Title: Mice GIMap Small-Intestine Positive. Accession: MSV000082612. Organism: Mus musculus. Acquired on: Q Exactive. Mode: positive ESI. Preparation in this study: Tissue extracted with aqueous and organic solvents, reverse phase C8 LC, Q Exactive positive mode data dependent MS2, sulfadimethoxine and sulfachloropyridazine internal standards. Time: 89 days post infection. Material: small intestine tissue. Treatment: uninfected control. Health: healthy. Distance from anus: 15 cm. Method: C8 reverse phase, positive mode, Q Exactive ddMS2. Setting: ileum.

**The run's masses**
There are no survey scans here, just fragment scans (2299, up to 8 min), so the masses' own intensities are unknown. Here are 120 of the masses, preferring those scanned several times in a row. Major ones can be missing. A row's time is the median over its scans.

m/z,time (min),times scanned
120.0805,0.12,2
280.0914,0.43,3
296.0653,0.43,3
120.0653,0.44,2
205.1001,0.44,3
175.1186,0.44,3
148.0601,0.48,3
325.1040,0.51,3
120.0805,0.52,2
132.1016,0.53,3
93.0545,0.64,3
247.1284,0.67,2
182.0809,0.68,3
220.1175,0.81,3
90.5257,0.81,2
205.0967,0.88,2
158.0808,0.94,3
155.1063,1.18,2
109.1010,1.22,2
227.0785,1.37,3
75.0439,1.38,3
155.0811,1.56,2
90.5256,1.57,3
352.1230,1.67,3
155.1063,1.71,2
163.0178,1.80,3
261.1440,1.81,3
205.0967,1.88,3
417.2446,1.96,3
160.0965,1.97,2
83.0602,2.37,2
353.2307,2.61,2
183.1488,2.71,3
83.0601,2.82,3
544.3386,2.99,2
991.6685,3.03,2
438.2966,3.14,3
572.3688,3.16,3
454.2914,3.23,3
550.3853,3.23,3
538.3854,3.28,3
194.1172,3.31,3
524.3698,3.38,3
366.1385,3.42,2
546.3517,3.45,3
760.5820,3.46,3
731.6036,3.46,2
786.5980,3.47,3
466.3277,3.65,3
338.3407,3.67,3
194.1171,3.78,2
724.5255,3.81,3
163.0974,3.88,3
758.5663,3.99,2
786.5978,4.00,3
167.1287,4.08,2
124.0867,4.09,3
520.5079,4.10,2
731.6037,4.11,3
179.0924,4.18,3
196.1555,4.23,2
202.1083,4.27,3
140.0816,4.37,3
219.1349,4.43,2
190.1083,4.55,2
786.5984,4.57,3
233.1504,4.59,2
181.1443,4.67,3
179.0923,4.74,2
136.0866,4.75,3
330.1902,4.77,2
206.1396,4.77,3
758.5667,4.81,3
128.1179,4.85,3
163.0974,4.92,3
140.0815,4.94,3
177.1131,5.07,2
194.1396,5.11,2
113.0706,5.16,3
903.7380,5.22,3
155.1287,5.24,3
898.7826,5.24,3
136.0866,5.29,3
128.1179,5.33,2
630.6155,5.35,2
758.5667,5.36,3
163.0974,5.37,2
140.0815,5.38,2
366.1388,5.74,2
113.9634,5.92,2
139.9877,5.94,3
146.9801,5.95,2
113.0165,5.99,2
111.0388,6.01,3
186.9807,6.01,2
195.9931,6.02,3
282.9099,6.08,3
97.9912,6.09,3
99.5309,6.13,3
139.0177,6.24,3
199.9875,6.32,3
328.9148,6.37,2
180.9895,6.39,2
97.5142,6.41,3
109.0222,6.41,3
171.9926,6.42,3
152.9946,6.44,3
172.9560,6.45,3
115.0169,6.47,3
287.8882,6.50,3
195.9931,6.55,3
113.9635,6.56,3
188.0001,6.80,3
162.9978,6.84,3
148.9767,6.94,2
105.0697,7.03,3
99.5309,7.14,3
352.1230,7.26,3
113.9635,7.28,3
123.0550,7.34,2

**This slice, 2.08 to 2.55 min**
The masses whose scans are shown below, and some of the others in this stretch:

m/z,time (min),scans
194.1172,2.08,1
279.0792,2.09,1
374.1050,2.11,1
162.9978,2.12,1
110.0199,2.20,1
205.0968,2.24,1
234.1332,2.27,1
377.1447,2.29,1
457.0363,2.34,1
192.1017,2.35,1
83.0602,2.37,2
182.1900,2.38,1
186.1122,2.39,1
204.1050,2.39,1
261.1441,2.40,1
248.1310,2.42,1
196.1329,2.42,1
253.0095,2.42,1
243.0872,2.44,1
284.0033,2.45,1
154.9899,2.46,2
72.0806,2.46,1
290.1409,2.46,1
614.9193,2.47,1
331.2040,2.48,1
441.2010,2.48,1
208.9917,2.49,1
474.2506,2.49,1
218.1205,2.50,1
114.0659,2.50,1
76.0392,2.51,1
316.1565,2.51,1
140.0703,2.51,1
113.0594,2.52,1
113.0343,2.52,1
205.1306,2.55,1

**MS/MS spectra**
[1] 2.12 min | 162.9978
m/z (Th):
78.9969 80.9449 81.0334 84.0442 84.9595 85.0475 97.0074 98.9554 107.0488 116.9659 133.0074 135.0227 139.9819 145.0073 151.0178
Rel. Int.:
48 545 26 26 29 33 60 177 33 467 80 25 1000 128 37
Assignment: Likely inorganic or metal-containing ion. A better scan would help confirm this. Estimated probability 0.78.

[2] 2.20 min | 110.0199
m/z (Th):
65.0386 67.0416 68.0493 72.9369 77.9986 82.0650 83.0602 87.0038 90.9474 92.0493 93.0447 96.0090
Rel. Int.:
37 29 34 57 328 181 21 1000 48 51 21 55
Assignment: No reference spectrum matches. No formula scored well.

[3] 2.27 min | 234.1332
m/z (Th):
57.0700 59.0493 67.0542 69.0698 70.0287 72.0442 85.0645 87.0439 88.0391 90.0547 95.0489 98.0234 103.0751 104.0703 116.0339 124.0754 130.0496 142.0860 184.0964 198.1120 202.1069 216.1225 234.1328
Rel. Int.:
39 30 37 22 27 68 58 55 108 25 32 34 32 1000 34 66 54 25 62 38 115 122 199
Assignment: Tentatively Methyl pantothenate, COC(=O)CCNC(=O)C(O)C(C)(C)CO (C10H19NO5, [M+H]+). Estimated probability 0.65.
Peaks: 72.0442 C3H6NO+; 85.0645 C5H9O+; 87.0439 C4H7O2+; 88.0391 C3H6NO2+; 104.0703 C4H10NO2+; 124.0754 C7H10NO+; 130.0496 C5H8NO3+; 184.0964 C9H14NO3+; 202.1069 C9H16NO4+ (CH4O lost); 216.1225 C10H18NO4+ (H2O lost); 234.1328 precursor
Possible structures for C10H19NO5 [M+H]+ (probability): Methyl pantothenate, COC(=O)CCNC(=O)C(O)C(C)(C)CO 0.65; other 0.35

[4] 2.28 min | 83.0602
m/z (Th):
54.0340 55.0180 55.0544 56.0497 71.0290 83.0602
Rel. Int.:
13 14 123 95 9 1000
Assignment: Likely formula C4H6N2 ([M+H]+, ion C4H7N2+).

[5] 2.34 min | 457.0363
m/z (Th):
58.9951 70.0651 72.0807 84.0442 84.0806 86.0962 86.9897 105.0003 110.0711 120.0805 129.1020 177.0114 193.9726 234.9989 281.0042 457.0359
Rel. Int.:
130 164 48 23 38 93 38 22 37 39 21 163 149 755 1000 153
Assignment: Likely formula C17H16N2O9S2 ([M+H]+, ion C17H17N2O9S2+). Estimated probability 0.99.
Peaks: 58.9951 C2H3S+; 70.0651 C4H8N+; 72.0807 C4H10N+; 177.0114 C8H5N2OS+; 281.0042 C11H9N2O3S2+; 457.0359 precursor

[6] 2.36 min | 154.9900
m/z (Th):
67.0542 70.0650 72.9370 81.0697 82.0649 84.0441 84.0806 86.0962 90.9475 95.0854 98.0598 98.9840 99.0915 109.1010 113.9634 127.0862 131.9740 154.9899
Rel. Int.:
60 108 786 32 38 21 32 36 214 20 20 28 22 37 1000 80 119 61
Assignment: Likely inorganic or metal-containing ion. Estimated probability 0.80.

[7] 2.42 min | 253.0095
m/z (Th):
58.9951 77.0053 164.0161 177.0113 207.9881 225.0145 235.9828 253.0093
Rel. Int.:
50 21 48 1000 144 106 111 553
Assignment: Tentatively Oc1ccc2nc(C3=NC(O)CS3)sc2c1 (C10H8N2O2S2, [M+H]+). Estimated probability 0.63. Class: Benzothiazoles.
Peaks: 58.9951 C2H3S+; 164.0161 C8H6NOS+ (C2H3NOS lost); 177.0113 C8H5N2OS+ (C2H4OS lost); 207.9881 C9H6NOS2+ (CH3NO lost); 225.0145 C9H9N2OS2+ (CO lost); 235.9828 C10H6NO2S2+ (NH3 lost); 253.0093 precursor
Possible structures for C10H8N2O2S2 [M+H]+ (probability): Oc1ccc2nc(C3=NC(O)CS3)sc2c1 0.63; Oc1cccc2sc(C3=NC(O)CS3)nc12 (in silico) 0.03; other 0.34

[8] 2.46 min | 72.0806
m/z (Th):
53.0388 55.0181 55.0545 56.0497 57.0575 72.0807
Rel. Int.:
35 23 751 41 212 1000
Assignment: The ion is C4H10N+. Possibly formed in the source. Estimated probability 1.00.
Peaks: 55.0545 C4H7+ (NH3 lost); 56.0497 C3H6N+ (CH4 lost); 72.0807 precursor

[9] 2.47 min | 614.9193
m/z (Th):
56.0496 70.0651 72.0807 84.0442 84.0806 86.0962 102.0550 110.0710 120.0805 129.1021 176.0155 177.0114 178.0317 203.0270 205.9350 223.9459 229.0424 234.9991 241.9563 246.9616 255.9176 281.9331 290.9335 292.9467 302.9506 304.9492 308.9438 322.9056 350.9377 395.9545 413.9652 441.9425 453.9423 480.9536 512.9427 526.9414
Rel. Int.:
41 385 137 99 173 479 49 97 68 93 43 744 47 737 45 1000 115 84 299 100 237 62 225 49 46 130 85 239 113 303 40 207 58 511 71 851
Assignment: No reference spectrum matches. No formula scored well. Low-mass fragments fit 129.1021 C6H13N2O+, 120.0805 C8H10N+, 110.0710 C5H8N3+, 86.0962 C5H12N+, 84.0806 C5H10N+, 84.0442 C4H6NO+, 72.0807 C4H10N+, 70.0651 C4H8N+.

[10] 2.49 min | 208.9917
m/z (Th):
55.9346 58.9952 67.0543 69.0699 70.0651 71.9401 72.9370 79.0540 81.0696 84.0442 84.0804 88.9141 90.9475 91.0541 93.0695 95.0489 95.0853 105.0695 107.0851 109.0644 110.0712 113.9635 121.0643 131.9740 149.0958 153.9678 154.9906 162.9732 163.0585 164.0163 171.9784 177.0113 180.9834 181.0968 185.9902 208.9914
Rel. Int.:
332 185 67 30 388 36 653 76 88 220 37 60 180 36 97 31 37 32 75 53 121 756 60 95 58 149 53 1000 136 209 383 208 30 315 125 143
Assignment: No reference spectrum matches. No formula scored well.

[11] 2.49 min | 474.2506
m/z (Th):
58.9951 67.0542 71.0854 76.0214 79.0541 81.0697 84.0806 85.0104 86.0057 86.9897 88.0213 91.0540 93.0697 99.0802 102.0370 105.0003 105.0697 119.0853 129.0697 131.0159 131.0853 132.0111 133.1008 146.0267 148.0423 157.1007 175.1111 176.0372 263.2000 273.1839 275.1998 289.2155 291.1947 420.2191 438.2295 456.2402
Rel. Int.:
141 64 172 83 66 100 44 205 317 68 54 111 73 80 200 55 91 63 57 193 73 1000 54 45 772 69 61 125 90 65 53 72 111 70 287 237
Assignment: Likely formula C23H39NO7S ([M+H]+, ion C23H40NO7S+). Estimated probability 0.86. Class: Carboxylic acids and derivatives.
Peaks: 58.9951 C2H3S+; 67.0542 C5H7+; 71.0854 C5H11+; 76.0214 C2H6NS+; 79.0541 C6H7+; 81.0697 C6H9+; 84.0806 C5H10N+; 85.0104 C4H5S+; 86.0057 C3H4NS+; 86.9897 C3H3OS+; 88.0213 C3H6NS+; 91.0540 C7H7+; 93.0697 C7H9+; 99.0802 C6H11O+; 102.0370 C4H8NS+; 105.0003 C3H5O2S+; 105.0697 C8H9+; 119.0853 C9H11+; 129.0697 C10H9+; 131.0159 C5H7O2S+; 131.0853 C10H11+; 132.0111 C4H6NO2S+; 133.1008 C10H13+; 146.0267 C5H8NO2S+; 148.0423 C5H10NO2S+; 157.1007 C12H13+; 175.1111 C12H15O+; 176.0372 C6H10NO3S+; 263.2000 C17H27O2+; 273.1839 C18H25O2+; 275.1998 C18H27O2+; 289.2155 C19H29O2+; 291.1947 C18H27O3+; 420.2191 C23H34NO4S+ (3 H2O lost); 438.2295 C23H36NO5S+ (2 H2O lost); 456.2402 C23H38NO6S+ (H2O lost)

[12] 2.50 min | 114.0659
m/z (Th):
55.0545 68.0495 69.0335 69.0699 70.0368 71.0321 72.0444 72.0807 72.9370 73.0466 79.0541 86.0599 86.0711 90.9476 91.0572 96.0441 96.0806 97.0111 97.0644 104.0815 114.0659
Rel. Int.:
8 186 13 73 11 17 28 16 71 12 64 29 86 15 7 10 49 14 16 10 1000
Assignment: The ion is C4H8N3O+.

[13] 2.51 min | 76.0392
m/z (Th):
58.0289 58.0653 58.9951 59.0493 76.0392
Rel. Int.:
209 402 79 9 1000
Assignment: Likely formula C2H5NO2 ([M+H]+, ion C2H6NO2+).

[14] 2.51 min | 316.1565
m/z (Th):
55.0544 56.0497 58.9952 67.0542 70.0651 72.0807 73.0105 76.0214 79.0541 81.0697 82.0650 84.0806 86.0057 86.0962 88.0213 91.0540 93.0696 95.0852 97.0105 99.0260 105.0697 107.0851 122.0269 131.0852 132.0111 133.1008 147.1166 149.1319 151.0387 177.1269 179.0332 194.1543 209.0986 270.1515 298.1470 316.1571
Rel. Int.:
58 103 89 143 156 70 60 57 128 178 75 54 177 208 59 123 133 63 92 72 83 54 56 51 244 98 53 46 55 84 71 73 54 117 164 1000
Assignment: Likely formula C15H25NO4S ([M+H]+, ion C15H26NO4S+). Estimated probability 0.76.
Peaks: 55.0544 C4H7+; 56.0497 C3H6N+; 58.9952 C2H3S+; 67.0542 C5H7+; 70.0651 C4H8N+; 72.0807 C4H10N+; 73.0105 C3H5S+; 76.0214 C2H6NS+; 79.0541 C6H7+; 81.0697 C6H9+; 82.0650 C5H8N+; 84.0806 C5H10N+; 86.0057 C3H4NS+; 86.0962 C5H12N+; 88.0213 C3H6NS+; 91.0540 C7H7+; 93.0696 C7H9+; 95.0852 C7H11+; 97.0105 C5H5S+; 99.0260 C5H7S+; 105.0697 C8H9+; 107.0851 C8H11+; 122.0269 C3H8NO2S+; 131.0852 C10H11+; 132.0111 C4H6NO2S+; 133.1008 C10H13+; 147.1166 C11H15+; 149.1319 C11H17+; 151.0387 C8H7O3+; 177.1269 C12H17O+; 194.1543 C12H20NO+; 209.0986 C12H17OS+; 270.1515 C14H24NO2S+ (CH2O2 lost); 298.1470 C15H24NO3S+ (H2O lost); 316.1571 precursor
Possible structures for C15H25NO4S [M+H]+ (probability): O=C(O)CCCCCCC=CCCC1NC(C(=O)O)CS1 (in silico) 0.13; other 0.87

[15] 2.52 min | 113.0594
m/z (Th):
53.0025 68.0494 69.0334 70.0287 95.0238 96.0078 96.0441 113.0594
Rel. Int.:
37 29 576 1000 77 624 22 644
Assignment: The ion is C6H9O2+.

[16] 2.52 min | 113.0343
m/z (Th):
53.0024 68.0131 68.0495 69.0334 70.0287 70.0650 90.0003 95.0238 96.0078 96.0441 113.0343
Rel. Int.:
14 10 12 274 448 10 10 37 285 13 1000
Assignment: Tentatively Uracil, O=c1cc[nH]c(=O)[nH]1 or a related isomer (C4H4N2O2, [M+H]+). Estimated probability 0.58. Class: Diazines.
Peaks: 70.0287 C3H4NO+ (HNCO lost); 95.0238 C4H3N2O+ (H2O lost); 96.0078 C4H2NO2+ (NH3 lost); 113.0343 precursor
Possible structures for C4H4N2O2 [M+H]+ (probability): Uracil, O=c1cc[nH]c(=O)[nH]1 0.40; other 0.60

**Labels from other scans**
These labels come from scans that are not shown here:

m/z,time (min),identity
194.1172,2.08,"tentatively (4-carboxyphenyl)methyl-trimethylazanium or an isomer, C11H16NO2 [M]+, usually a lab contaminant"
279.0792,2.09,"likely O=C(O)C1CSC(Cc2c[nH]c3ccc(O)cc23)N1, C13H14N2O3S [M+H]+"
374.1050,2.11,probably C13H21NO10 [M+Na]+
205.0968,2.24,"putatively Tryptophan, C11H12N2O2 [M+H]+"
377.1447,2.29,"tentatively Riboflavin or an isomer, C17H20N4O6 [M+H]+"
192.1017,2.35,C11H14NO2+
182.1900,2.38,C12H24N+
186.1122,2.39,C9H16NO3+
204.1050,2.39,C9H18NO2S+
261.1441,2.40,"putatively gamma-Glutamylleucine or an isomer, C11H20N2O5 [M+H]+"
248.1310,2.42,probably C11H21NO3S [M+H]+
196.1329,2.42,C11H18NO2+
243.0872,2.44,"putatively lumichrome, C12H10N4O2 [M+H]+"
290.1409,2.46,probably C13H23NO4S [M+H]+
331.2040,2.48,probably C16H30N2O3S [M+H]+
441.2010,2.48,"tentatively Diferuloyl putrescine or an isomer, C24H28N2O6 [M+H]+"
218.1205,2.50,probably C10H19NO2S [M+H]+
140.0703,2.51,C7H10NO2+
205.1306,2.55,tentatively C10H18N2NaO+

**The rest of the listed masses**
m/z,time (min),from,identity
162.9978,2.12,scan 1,probably an inorganic or metal-containing ion
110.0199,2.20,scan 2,unknown
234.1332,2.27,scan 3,"tentatively Methyl pantothenate, C10H19NO5 [M+H]+"
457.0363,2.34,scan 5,probably C17H16N2O9S2 [M+H]+
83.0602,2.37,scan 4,probably C4H6N2 [M+H]+
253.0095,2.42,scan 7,"tentatively Oc1ccc2nc(C3=NC(O)CS3)sc2c1, C10H8N2O2S2 [M+H]+"
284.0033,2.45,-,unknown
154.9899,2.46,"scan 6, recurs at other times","probably an inorganic or metal-containing ion (perhaps background, or a peak's tail)"
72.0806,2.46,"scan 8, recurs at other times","C4H10N+ (perhaps background, or a peak's tail)"
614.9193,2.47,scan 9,unknown
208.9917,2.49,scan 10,unknown
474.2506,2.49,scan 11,probably C23H39NO7S [M+H]+
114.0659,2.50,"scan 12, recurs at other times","probably C4H8N3O+ (perhaps background, or a peak's tail)"
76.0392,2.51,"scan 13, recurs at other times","probably C2H5NO2 [M+H]+ (perhaps background, or a peak's tail)"
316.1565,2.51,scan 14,probably C15H25NO4S [M+H]+
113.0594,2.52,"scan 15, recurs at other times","probably C6H9O2+ (perhaps background, or a peak's tail)"
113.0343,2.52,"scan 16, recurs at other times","tentatively Uracil or an isomer, C4H4N2O2 [M+H]+ (perhaps background, or a peak's tail)"